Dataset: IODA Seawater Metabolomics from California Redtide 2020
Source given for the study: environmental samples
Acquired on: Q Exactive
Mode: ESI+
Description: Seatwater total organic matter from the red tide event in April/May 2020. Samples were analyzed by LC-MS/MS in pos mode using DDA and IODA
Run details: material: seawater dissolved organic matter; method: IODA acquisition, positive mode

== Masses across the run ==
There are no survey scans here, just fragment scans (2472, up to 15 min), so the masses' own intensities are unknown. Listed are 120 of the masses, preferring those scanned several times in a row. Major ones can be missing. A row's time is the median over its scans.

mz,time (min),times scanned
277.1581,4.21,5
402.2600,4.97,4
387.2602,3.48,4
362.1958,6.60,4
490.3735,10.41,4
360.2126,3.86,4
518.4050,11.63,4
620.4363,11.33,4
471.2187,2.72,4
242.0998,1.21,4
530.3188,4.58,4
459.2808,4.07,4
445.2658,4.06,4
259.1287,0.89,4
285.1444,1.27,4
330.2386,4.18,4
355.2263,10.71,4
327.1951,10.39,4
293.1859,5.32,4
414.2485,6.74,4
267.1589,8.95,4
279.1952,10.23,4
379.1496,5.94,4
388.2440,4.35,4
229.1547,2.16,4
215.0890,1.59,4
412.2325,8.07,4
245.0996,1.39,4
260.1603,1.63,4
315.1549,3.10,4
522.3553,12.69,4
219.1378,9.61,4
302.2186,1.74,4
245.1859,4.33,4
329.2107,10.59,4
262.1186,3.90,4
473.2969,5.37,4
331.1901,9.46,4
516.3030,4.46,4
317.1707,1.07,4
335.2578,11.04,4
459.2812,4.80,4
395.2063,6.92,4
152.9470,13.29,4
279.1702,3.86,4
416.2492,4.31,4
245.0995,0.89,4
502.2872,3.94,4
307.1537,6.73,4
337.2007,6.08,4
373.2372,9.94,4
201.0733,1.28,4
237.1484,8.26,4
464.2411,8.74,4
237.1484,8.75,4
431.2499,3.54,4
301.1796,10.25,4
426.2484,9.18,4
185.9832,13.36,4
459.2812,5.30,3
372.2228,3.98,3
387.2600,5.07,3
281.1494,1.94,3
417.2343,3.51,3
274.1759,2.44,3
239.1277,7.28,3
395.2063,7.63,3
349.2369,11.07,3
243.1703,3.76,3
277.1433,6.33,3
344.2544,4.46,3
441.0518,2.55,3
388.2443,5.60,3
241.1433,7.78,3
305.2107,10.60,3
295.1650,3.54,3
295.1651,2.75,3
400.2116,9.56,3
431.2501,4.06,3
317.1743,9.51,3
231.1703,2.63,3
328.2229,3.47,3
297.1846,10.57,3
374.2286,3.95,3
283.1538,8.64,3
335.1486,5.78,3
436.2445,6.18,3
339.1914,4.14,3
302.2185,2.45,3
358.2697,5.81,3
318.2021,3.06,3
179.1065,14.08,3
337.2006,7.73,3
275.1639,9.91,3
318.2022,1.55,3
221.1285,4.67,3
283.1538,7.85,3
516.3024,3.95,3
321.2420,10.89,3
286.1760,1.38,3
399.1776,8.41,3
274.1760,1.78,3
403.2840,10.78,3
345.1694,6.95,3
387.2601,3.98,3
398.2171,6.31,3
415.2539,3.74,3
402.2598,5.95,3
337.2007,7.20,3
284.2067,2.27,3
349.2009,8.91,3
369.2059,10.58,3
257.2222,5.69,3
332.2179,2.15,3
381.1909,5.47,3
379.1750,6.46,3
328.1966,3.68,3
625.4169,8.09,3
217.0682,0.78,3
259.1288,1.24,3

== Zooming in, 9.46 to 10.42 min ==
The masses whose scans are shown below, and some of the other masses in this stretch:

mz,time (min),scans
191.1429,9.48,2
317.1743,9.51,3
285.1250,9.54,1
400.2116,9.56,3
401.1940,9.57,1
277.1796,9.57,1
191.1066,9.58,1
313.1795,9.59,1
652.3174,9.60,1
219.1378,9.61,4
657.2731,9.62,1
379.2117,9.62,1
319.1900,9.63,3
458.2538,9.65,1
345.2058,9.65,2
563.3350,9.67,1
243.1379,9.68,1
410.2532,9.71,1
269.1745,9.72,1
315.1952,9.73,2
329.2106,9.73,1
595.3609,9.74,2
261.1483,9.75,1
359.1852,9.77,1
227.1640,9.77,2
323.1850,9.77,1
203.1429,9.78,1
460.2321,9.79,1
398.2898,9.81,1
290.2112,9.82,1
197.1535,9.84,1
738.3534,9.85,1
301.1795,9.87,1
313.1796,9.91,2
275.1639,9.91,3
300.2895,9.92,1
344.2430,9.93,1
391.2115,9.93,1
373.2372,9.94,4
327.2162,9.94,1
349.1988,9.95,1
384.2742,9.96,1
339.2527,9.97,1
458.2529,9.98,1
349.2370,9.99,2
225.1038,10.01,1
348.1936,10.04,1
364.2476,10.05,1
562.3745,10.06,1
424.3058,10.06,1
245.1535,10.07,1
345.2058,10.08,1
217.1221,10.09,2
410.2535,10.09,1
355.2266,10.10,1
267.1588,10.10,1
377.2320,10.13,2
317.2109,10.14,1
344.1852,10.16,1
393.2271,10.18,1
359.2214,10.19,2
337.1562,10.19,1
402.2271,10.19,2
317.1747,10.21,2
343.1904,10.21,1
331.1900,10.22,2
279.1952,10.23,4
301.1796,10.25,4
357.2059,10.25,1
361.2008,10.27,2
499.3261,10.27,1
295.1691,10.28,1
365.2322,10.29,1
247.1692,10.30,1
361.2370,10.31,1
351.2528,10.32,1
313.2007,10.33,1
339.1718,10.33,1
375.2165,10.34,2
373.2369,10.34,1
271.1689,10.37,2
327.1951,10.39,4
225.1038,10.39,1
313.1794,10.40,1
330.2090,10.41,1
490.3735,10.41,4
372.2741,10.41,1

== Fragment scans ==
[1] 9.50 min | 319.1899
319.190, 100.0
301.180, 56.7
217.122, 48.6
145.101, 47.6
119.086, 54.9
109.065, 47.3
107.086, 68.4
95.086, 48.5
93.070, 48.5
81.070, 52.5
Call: The ion is C19H27O4+.
Assigned peaks:
  81.070 C6H9+
  93.070 C7H9+
  95.086 C7H11+
  107.086 C8H11+
  109.065 C7H9O+
  119.086 C9H11+
  217.122 C14H17O2+
  301.180 C19H25O3+ (H2O lost)
  319.190 C19H27O4+ precursor

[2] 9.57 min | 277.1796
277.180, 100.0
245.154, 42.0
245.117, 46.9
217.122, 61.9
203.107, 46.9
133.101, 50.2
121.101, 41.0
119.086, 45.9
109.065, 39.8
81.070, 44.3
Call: The ion is C17H25O3+.
Assigned peaks:
  81.070 C6H9+
  109.065 C7H9O+
  119.086 C9H11+
  203.107 C13H15O2+ (C4H10O lost)
  217.122 C14H17O2+ (C3H8O lost)
  245.154 C16H21O2+ (CH4O lost)
  277.180 C17H25O3+ precursor

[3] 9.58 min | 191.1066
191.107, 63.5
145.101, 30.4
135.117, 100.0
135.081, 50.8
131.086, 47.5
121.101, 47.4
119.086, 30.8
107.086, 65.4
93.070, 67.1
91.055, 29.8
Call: The ion is C12H15O2+.
Assigned peaks:
  91.055 C7H7+
  93.070 C7H9+ (C5H6O2 lost)
  107.086 C8H11+ (C4H4O2 lost)
  119.086 C9H11+ (C3H4O2 lost)
  135.117 C10H15+ (C2O2 lost)
  191.107 C12H15O2+ precursor

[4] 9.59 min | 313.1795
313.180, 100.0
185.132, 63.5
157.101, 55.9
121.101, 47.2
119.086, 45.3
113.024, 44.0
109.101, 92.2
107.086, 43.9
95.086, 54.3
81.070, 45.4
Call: The ion is C20H25O3+.
Assigned peaks:
  81.070 C6H9+
  95.086 C7H11+
  107.086 C8H11+
  109.101 C8H13+
  113.024 C5H5O3+
  119.086 C9H11+
  157.101 C12H13+
  185.132 C14H17+
  313.180 C20H25O3+ precursor

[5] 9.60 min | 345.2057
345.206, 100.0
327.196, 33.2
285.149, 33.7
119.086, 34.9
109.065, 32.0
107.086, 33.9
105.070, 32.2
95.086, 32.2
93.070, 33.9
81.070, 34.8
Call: The ion is C21H29O4+.
Assigned peaks:
  81.070 C6H9+
  93.070 C7H9+
  95.086 C7H11+
  105.070 C8H9+
  107.086 C8H11+
  109.065 C7H9O+
  119.086 C9H11+
  285.149 C18H21O3+ (C3H8O lost)
  327.196 C21H27O3+ (H2O lost)
  345.206 C21H29O4+ precursor

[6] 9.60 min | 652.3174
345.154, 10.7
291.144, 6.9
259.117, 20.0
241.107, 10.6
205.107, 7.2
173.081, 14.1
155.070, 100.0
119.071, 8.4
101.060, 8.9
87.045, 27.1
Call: Ion C29H50NO15+, likely [M+NH4]+ of C29H46O15; structure open. Likely class: Carboxylic acids and derivatives.
Assigned peaks:
  87.045 C4H7O2+
  101.060 C5H9O2+
  119.071 C5H11O3+
  155.070 C8H11O3+
  173.081 C8H13O4+
  205.107 C9H17O5+
  241.107 C12H17O5+
  259.117 C12H19O6+
  291.144 C13H23O7+
  345.154 C16H25O8+
Possible structures for C29H46O15 [M+NH4]+ (probability):
  COC(=O)CC(C)OC(=O)CC(C)OC(=O)CC(C)OC(=O)CC(C)OC(=O)CC(C)OC(=O)CC(C)OC(=O)CC(C)O (in silico), p=15%
  something else, p=85%

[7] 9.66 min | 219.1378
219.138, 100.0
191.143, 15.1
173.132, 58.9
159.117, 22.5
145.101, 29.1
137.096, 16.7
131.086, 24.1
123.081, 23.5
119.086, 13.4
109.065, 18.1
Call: The ion is C14H19O2+.
Assigned peaks:
  109.065 C7H9O+
  119.086 C9H11+
  123.081 C8H11O+ (C6H8O lost)
  137.096 C9H13O+ (C5H6O lost)
  159.117 C12H15+ (C2H4O2 lost)
  173.132 C13H17+ (CH2O2 lost)
  191.143 C13H19O+ (CO lost)
  219.138 C14H19O2+ precursor

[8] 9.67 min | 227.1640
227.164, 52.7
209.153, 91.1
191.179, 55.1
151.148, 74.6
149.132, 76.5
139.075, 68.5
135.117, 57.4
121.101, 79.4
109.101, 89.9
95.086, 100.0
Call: Ion C13H23O3+, likely [M+H]+ of C13H22O3; structure open.
Assigned peaks:
  95.086 C7H11+
  109.101 C8H13+
  135.117 C10H15+ (C3H8O3 lost)
  139.075 C8H11O2+ (C5H12O lost)
  149.132 C11H17+ (C2H6O3 lost)
  151.148 C11H19+ (C2H4O3 lost)
  209.153 C13H21O2+ (H2O lost)
  227.164 C13H23O3+ precursor

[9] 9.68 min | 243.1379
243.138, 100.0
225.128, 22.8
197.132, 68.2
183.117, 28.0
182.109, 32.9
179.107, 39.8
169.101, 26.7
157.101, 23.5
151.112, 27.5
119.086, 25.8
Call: The ion is C16H19O2+.
Assigned peaks:
  119.086 C9H11+
  151.112 C10H15O+ (C6H4O lost)
  157.101 C12H13+ (C4H6O2 lost)
  169.101 C13H13+ (C3H6O2 lost)
  179.107 C11H15O2+ (C5H4 lost)
  182.109 C14H14+•
  183.117 C14H15+ (C2H4O2 lost)
  197.132 C15H17+ (CH2O2 lost)
  225.128 C16H17O+ (H2O lost)
  243.138 C16H19O2+ precursor

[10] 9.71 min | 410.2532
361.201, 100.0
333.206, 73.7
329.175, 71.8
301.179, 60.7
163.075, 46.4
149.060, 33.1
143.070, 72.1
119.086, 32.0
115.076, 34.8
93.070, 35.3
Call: Ion C22H36NO6+, likely [M+NH4]+ of C22H32O6; structure open.
Assigned peaks:
  93.070 C7H9+
  115.076 C6H11O2+
  119.086 C9H11+
  143.070 C7H11O3+
  149.060 C9H9O2+
  163.075 C10H11O2+
  301.179 C19H25O3+
  329.175 C20H25O4+
  333.206 C20H29O4+ (C2H7NO2 lost)
  361.201 C21H29O5+

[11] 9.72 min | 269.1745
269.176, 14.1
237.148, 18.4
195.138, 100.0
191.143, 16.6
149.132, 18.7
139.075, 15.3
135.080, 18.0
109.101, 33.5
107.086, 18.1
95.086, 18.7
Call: Ion C15H25O4+, likely [M+H]+ of C15H24O4; structure open.
Assigned peaks:
  95.086 C7H11+
  107.086 C8H11+
  109.101 C8H13+
  139.075 C8H11O2+
  149.132 C11H17+
  191.143 C13H19O+ (C2H6O3 lost)
  195.138 C12H19O2+ (C3H6O2 lost)
  237.148 C14H21O3+ (CH4O lost)
  269.176 C15H25O4+ precursor

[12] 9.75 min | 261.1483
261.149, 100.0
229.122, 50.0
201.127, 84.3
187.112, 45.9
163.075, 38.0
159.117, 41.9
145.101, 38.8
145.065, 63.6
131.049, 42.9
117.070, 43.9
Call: The ion is C16H21O3+.
Assigned peaks:
  117.070 C9H9+
  131.049 C9H7O+
  145.065 C10H9O+
  159.117 C12H15+
  163.075 C10H11O2+ (C6H10O lost)
  187.112 C13H15O+ (C3H6O2 lost)
  201.127 C14H17O+ (C2H4O2 lost)
  229.122 C15H17O2+ (CH4O lost)
  261.149 C16H21O3+ precursor

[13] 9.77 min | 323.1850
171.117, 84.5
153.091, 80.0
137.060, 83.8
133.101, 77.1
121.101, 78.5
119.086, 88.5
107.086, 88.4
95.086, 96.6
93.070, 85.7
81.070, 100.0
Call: Ion C18H27O5+, likely [M+H]+ of C18H26O5; structure open.
Assigned peaks:
  81.070 C6H9+
  93.070 C7H9+
  95.086 C7H11+
  107.086 C8H11+
  119.086 C9H11+
  137.060 C8H9O2+
  153.091 C9H13O2+
  171.117 C13H15+

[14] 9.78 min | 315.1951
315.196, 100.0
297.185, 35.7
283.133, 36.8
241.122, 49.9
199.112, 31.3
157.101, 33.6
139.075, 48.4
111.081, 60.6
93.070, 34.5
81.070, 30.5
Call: The ion is C20H27O3+.
Assigned peaks:
  81.070 C6H9+
  93.070 C7H9+
  111.081 C7H11O+
  139.075 C8H11O2+
  157.101 C12H13+
  199.112 C14H15O+
  241.122 C16H17O2+ (C4H10O lost)
  297.185 C20H25O2+ (H2O lost)
  315.196 C20H27O3+ precursor

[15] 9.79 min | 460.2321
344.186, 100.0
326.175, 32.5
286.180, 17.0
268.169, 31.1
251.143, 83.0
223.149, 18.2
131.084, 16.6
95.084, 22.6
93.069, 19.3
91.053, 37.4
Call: The ion is C25H34NO7+.
Assigned peaks:
  223.149 C17H19+
  251.143 C18H19O+
  268.169 C18H22NO+
  286.180 C18H24NO2+
  326.175 C20H24NO3+
  344.186 C20H26NO4+

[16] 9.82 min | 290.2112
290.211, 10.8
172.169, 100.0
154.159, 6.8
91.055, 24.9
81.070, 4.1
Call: Ion C18H28NO2+, likely [M+H]+ of C18H27NO2; structure open. Likely class: Benzene and substituted derivatives.
Assigned peaks:
  81.070 C6H9+
  91.055 C7H7+
  154.159 C10H20N+
  172.169 C10H22NO+
  290.211 C18H28NO2+ precursor

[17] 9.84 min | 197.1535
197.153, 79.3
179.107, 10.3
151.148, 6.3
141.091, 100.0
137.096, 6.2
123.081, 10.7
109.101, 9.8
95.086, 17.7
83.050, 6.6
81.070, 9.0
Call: The ion is C12H21O2+.
Assigned peaks:
  81.070 C6H9+
  83.050 C5H7O+
  95.086 C7H11+
  109.101 C8H13+ (C4H8O2 lost)
  123.081 C8H11O+ (C4H10O lost)
  137.096 C9H13O+ (C3H8O lost)
  141.091 C8H13O2+ (C4H8 lost)
  151.148 C11H19+ (CH2O2 lost)
  197.153 C12H21O2+ precursor

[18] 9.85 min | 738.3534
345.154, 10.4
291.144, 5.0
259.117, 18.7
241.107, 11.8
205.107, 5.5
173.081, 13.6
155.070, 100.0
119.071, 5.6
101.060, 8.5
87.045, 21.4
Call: Ion C33H56NO17+, likely [M+NH4]+ of C33H52O17; structure open. Likely class: Carboxylic acids and derivatives.
Assigned peaks:
  87.045 C4H7O2+
  101.060 C5H9O2+
  119.071 C5H11O3+
  155.070 C8H11O3+
  173.081 C8H13O4+
  205.107 C9H17O5+
  241.107 C12H17O5+
  259.117 C12H19O6+
  291.144 C13H23O7+
  345.154 C16H25O8+
Possible structures for C33H52O17 [M+NH4]+ (probability):
  COC(=O)CC(C)OC(=O)CC(C)OC(=O)CC(C)OC(=O)CC(C)OC(=O)CC(C)OC(=O)CC(C)OC(=O)CC(C)OC(=O)CC(C)O (in silico), p=19%
  something else, p=81%

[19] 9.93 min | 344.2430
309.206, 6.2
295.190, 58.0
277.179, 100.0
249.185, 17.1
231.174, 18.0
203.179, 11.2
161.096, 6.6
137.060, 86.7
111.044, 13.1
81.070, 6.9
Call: The ion is C18H34NO5+.
Assigned peaks:
  81.070 C6H9+
  111.044 C6H7O2+
  137.060 C8H9O2+
  161.096 C11H13O+
  203.179 C15H23+
  231.174 C16H23O+
  249.185 C16H25O2+
  277.179 C17H25O3+
  295.190 C17H27O4+
  309.206 C18H29O4+ (H2O + NH3 lost)

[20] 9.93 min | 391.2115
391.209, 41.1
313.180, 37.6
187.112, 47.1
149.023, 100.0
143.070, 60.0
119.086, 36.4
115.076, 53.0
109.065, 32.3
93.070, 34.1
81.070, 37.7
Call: The ion is C22H31O6+.
Assigned peaks:
  81.070 C6H9+
  93.070 C7H9+
  109.065 C7H9O+
  115.076 C6H11O2+
  119.086 C9H11+
  143.070 C7H11O3+
  149.023 C8H5O3+
  187.112 C13H15O+
  313.180 C20H25O3+ (C2H6O3 lost)
  391.209 C22H31O6+ precursor

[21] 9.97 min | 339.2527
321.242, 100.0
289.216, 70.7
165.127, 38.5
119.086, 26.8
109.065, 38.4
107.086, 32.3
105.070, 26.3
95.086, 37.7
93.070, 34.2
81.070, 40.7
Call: Ion C20H35O4+, likely [M+H]+ of C20H34O4; structure open.
Assigned peaks:
  81.070 C6H9+
  93.070 C7H9+
  95.086 C7H11+
  105.070 C8H9+
  107.086 C8H11+
  109.065 C7H9O+
  119.086 C9H11+
  165.127 C11H17O+
  289.216 C19H29O2+
  321.242 C20H33O3+ (H2O lost)

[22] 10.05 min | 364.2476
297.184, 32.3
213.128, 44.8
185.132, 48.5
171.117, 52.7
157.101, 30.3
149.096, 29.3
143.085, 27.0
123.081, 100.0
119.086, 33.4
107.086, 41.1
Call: Ion C21H34NO4+, likely [M+NH4]+ of C21H30O4; structure open.
Assigned peaks:
  107.086 C8H11+
  119.086 C9H11+
  123.081 C8H11O+
  143.085 C11H11+
  157.101 C12H13+
  171.117 C13H15+
  185.132 C14H17+
Possible structures for C21H30O4 [M+NH4]+ (probability):
  C=C1CC23CCC(C(=C)C)C(C)(CCC(=O)OC)C2CC1C(O)C3=O, p=6%
  C=C(C)C1CCC2(C)CC1C1=C(C(CC(C)=O)OC1)C2CC(=O)OC, p=6%
  something else, p=88%

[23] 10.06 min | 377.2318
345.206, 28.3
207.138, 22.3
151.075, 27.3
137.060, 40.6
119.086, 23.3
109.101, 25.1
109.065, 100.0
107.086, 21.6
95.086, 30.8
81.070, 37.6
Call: The ion is C22H33O5+.
Assigned peaks:
  81.070 C6H9+
  95.086 C7H11+
  107.086 C8H11+
  109.065 C7H9O+
  109.101 C8H13+
  119.086 C9H11+
  137.060 C8H9O2+
  151.075 C9H11O2+
  207.138 C13H19O2+
  345.206 C21H29O4+ (CH4O lost)

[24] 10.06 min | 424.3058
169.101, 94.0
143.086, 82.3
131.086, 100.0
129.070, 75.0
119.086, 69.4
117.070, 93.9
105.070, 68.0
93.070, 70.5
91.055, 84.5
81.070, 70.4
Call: Ion C24H42NO5+, likely [M+NH4]+ of C24H38O5; structure open.
Assigned peaks:
  81.070 C6H9+
  91.055 C7H7+
  93.070 C7H9+
  105.070 C8H9+
  117.070 C9H9+
  119.086 C9H11+
  129.070 C10H9+
  143.086 C11H11+
  169.101 C13H13+

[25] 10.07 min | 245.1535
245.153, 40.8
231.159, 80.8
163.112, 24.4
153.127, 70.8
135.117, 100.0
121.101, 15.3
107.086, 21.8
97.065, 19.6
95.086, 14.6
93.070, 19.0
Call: The ion is C16H21O2+.
Assigned peaks:
  93.070 C7H9+
  95.086 C7H11+
  97.065 C6H9O+
  107.086 C8H11+
  135.117 C10H15+
  153.127 C10H17O+ (C6H4O lost)
  163.112 C11H15O+ (C5H6O lost)
  245.153 C16H21O2+ precursor

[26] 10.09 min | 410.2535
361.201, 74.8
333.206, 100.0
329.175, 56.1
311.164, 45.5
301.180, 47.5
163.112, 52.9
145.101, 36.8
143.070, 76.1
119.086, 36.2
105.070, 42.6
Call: Ion C22H36NO6+, likely [M+NH4]+ of C22H32O6; structure open.
Assigned peaks:
  105.070 C8H9+
  119.086 C9H11+
  143.070 C7H11O3+
  163.112 C11H15O+
  301.180 C19H25O3+
  311.164 C20H23O3+
  329.175 C20H25O4+
  333.206 C20H29O4+ (C2H7NO2 lost)
  361.201 C21H29O5+

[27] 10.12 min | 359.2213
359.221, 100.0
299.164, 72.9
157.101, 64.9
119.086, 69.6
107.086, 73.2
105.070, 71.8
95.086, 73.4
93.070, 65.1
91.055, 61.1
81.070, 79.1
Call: Ion C22H31O4+, likely [M+H]+ of C22H30O4; structure open.
Assigned peaks:
  81.070 C6H9+
  91.055 C7H7+
  93.070 C7H9+
  95.086 C7H11+
  105.070 C8H9+
  107.086 C8H11+
  119.086 C9H11+
  157.101 C12H13+
  299.164 C19H23O3+ (C3H8O lost)
  359.221 C22H31O4+ precursor
Possible structures for C22H30O4 [M+H]+ (probability):
  Canrenoic acid, CC12CCC(=O)C=C1C=CC1C2CCC2(C)C1CCC2(O)CCC(=O)O, p=45%
  Cafestol acetate, CC(=O)OCC1(O)CC23CCC4c5ccoc5CCC4(C)C2CCC1C3, p=3%
  something else, p=52%

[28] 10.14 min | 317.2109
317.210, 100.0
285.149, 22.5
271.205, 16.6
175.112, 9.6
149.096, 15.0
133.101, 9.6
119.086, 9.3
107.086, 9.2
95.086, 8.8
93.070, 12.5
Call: The ion is C20H29O3+.
Assigned peaks:
  93.070 C7H9+
  95.086 C7H11+
  107.086 C8H11+
  119.086 C9H11+
  175.112 C12H15O+
  271.205 C19H27O+ (CH2O2 lost)
  317.210 C20H29O3+ precursor

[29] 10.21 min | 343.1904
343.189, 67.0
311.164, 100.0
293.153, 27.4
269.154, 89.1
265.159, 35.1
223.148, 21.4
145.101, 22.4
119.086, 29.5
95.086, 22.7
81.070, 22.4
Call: The ion is C21H27O4+.
Assigned peaks:
  81.070 C6H9+
  95.086 C7H11+
  119.086 C9H11+
  223.148 C17H19+
  265.159 C19H21O+ (C2H6O3 lost)
  269.154 C18H21O2+ (C3H6O2 lost)
  293.153 C20H21O2+
  311.164 C20H23O3+ (CH4O lost)
  343.189 C21H27O4+ precursor

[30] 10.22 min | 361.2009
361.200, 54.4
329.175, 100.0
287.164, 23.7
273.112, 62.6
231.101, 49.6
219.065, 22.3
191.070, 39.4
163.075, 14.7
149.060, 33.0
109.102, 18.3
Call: The ion is C21H29O5+.
Assigned peaks:
  109.102 C8H13+
  149.060 C9H9O2+
  163.075 C10H11O2+
  191.070 C11H11O3+
  219.065 C12H11O4+
  231.101 C14H15O3+
  273.112 C16H17O4+ (C5H12O lost)
  287.164 C18H23O3+ (C3H6O2 lost)
  329.175 C20H25O4+ (CH4O lost)
  361.200 C21H29O5+ precursor

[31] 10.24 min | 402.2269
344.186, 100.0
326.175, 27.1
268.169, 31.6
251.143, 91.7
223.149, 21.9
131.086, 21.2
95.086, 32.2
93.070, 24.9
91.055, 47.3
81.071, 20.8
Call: The ion is C23H32NO5+.
Assigned peaks:
  81.071 C6H9+
  91.055 C7H7+
  93.070 C7H9+
  95.086 C7H11+
  223.149 C17H19+
  251.143 C18H19O+
  268.169 C18H22NO+
  326.175 C20H24NO3+ (C3H8O2 lost)
  344.186 C20H26NO4+ (C3H6O lost)

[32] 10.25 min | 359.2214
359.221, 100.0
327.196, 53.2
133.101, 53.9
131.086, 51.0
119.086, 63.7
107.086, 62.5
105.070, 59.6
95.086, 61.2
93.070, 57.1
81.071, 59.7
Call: The ion is C22H31O4+.
Assigned peaks:
  81.071 C6H9+
  93.070 C7H9+
  95.086 C7H11+
  105.070 C8H9+
  107.086 C8H11+
  119.086 C9H11+
  327.196 C21H27O3+ (CH4O lost)
  359.221 C22H31O4+ precursor

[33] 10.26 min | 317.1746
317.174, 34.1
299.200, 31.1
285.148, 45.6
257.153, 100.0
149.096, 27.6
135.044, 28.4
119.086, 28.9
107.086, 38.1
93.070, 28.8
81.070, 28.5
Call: The ion is C19H25O4+.
Assigned peaks:
  81.070 C6H9+
  93.070 C7H9+
  107.086 C8H11+
  119.086 C9H11+
  135.044 C8H7O2+
  257.153 C17H21O2+ (C2H4O2 lost)
  285.148 C18H21O3+ (CH4O lost)
  317.174 C19H25O4+ precursor

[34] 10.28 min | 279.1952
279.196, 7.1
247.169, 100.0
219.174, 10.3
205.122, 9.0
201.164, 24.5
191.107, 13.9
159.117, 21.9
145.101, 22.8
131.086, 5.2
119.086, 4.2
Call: The ion is C17H27O3+.
Assigned peaks:
  119.086 C9H11+
  159.117 C12H15+
  191.107 C12H15O2+ (C5H12O lost)
  201.164 C15H21+ (C2H6O3 lost)
  205.122 C13H17O2+ (C4H10O lost)
  219.174 C15H23O+ (C2H4O2 lost)
  247.169 C16H23O2+ (CH4O lost)
  279.196 C17H27O3+ precursor

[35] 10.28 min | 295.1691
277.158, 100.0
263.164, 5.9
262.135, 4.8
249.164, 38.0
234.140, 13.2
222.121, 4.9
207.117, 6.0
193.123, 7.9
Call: The ion is C20H23O2+.
Assigned peaks:
  193.123 C12H17O2+
  207.117 C16H15+ (C4H8O2 lost)
  234.140 C18H18+•
  249.164 C19H21+ (CH2O2 lost)
  277.158 C20H21O+ (H2O lost)

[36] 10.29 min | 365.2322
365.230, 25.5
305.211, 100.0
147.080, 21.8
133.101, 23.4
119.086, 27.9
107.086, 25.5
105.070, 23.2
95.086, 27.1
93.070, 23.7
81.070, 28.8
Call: The ion is C21H33O5+.
Assigned peaks:
  81.070 C6H9+
  93.070 C7H9+
  95.086 C7H11+
  105.070 C8H9+
  107.086 C8H11+
  119.086 C9H11+
  147.080 C10H11O+
  305.211 C19H29O3+ (C2H4O2 lost)
  365.230 C21H33O5+ precursor

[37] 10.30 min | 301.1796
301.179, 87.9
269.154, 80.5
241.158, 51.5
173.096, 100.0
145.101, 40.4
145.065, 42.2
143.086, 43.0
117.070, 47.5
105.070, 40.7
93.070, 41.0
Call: The ion is C19H25O3+.
Assigned peaks:
  93.070 C7H9+
  105.070 C8H9+
  117.070 C9H9+
  143.086 C11H11+
  145.065 C10H9O+
  173.096 C12H13O+
  241.158 C17H21O+ (C2H4O2 lost)
  269.154 C18H21O2+ (CH4O lost)
  301.179 C19H25O3+ precursor

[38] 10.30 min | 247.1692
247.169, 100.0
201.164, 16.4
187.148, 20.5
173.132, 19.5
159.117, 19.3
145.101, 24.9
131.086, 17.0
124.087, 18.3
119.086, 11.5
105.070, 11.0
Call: The ion is C16H23O2+.
Assigned peaks:
  105.070 C8H9+
  119.086 C9H11+
  159.117 C12H15+ (C4H8O2 lost)
  173.132 C13H17+ (C3H6O2 lost)
  187.148 C14H19+ (C2H4O2 lost)
  201.164 C15H21+ (CH2O2 lost)
  247.169 C16H23O2+ precursor

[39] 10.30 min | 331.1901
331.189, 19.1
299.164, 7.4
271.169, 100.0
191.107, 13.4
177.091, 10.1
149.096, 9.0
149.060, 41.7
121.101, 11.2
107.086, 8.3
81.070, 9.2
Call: The ion is C20H27O4+.
Assigned peaks:
  81.070 C6H9+
  107.086 C8H11+
  149.060 C9H9O2+
  177.091 C11H13O2+
  191.107 C12H15O2+
  271.169 C18H23O2+ (C2H4O2 lost)
  299.164 C19H23O3+ (CH4O lost)
  331.189 C20H27O4+ precursor

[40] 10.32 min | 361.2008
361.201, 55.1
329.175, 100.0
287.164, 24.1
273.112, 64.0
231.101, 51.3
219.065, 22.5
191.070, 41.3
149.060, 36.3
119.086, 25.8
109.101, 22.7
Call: The ion is C21H29O5+.
Assigned peaks:
  109.101 C8H13+
  119.086 C9H11+
  149.060 C9H9O2+
  191.070 C11H11O3+
  219.065 C12H11O4+
  231.101 C14H15O3+
  273.112 C16H17O4+ (C5H12O lost)
  287.164 C18H23O3+ (C3H6O2 lost)
  329.175 C20H25O4+ (CH4O lost)
  361.201 C21H29O5+ precursor

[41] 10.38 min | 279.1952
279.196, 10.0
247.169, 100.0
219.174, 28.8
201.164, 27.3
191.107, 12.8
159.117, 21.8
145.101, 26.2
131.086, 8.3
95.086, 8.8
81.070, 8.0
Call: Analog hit: Methyl jasmonate | CCC=CCC1C(=O)CCC1CC(=O)OC | [M+H]+ | delta +54.0470 | +C4H6. Likely C17H26O3, observed as [M+H]+. The formula is firmer than the structure.
Assigned peaks:
  81.070 C6H9+
  95.086 C7H11+
  159.117 C12H15+
  191.107 C12H15O2+ (C5H12O lost)
  201.164 C15H21+ (C2H6O3 lost)
  219.174 C15H23O+ (C2H4O2 lost)
  247.169 C16H23O2+ (CH4O lost)
  279.196 C17H27O3+ precursor

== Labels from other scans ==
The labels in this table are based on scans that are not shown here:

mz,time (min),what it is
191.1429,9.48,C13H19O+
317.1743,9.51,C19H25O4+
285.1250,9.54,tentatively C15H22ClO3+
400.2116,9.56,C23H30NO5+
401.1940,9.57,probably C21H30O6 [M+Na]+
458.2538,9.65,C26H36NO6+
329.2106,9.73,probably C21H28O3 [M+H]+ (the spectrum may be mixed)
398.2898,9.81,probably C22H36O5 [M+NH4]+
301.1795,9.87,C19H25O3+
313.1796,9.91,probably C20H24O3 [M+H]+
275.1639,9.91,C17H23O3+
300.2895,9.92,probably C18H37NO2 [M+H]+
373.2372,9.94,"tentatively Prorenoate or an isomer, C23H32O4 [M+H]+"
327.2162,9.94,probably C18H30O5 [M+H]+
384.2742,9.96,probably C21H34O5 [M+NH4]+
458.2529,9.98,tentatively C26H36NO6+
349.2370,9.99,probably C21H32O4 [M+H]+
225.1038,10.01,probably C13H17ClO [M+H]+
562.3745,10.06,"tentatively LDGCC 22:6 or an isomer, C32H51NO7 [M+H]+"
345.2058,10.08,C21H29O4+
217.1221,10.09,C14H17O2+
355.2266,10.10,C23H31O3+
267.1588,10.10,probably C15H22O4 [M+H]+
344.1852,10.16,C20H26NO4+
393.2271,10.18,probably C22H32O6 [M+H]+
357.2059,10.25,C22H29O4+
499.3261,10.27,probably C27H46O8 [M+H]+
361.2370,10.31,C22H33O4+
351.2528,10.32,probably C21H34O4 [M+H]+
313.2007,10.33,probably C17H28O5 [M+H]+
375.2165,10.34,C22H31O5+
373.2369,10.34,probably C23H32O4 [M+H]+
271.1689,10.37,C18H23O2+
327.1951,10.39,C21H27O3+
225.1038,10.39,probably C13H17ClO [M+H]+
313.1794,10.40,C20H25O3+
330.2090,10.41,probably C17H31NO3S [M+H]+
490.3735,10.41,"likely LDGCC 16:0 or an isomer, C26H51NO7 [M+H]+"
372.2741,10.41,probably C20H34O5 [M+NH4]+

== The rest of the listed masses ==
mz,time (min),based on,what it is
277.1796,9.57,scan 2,C17H25O3+
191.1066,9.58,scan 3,C12H15O2+
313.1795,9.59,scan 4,C20H25O3+
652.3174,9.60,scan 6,probably C29H46O15 [M+NH4]+
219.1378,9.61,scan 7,C14H19O2+
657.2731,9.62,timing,probably [M+Na]+ of the molecule that gives 652.3174 (C29H46O15)
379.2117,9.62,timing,probably [M+H]+ of the molecule that gives 401.1940 (C21H30O6)
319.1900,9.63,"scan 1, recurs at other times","C19H27O4+ (perhaps background, or a peak's tail)"
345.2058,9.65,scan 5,C21H29O4+
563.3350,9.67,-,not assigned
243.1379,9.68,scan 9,C16H19O2+
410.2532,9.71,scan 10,probably C22H32O6 [M+NH4]+
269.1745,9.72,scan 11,probably C15H24O4 [M+H]+
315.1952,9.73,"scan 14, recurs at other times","C20H27O3+ (perhaps background, or a peak's tail)"
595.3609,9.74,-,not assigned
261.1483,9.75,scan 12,C16H21O3+
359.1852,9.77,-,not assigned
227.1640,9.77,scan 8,probably C13H22O3 [M+H]+
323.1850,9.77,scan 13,probably C18H26O5 [M+H]+
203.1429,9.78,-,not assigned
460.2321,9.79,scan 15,C25H34NO7+
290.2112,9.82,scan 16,probably C18H27NO2 [M+H]+
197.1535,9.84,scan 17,C12H21O2+
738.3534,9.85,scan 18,probably C33H52O17 [M+NH4]+
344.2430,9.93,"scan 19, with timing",probably [M+NH4]+ of the molecule that gives 327.2162 (C18H30O5)
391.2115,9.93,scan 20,C22H31O6+
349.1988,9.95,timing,probably [M+Na]+ of the molecule that gives 327.2162 (C18H30O5)
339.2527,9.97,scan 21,probably C20H34O4 [M+H]+
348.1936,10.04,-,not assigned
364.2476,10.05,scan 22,probably C21H30O4 [M+NH4]+
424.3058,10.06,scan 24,probably C24H38O5 [M+NH4]+
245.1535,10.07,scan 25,C16H21O2+
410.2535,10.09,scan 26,probably C22H32O6 [M+NH4]+
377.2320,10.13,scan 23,C22H33O5+
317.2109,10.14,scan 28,C20H29O3+
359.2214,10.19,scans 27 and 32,probably C22H30O4 [M+H]+
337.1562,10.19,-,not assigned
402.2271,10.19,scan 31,C23H32NO5+
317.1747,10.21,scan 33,C19H25O4+
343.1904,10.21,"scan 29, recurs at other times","C21H27O4+ (perhaps background, or a peak's tail)"
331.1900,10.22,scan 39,C20H27O4+
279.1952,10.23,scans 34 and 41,probably C17H26O3 [M+H]+
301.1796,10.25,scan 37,C19H25O3+
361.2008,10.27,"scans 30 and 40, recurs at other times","C21H29O5+ (perhaps background, or a peak's tail)"
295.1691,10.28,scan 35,C20H23O2+
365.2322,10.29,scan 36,C21H33O5+
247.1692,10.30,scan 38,C16H23O2+
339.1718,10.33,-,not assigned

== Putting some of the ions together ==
- At 9.57 min, 2 masses probably come from one molecule, C21H30O6: 401.1940 [M+Na]+ and 379.2117 [M+H]+.
- At 9.60 min, 2 masses probably come from one molecule, C29H46O15: 652.3174 [M+NH4]+ and 657.2731 [M+Na]+.
- At 9.94 min, 3 masses probably come from one molecule, C18H30O5: 327.2162 [M+H]+, 349.1988 [M+Na]+ and 344.2430 [M+NH4]+.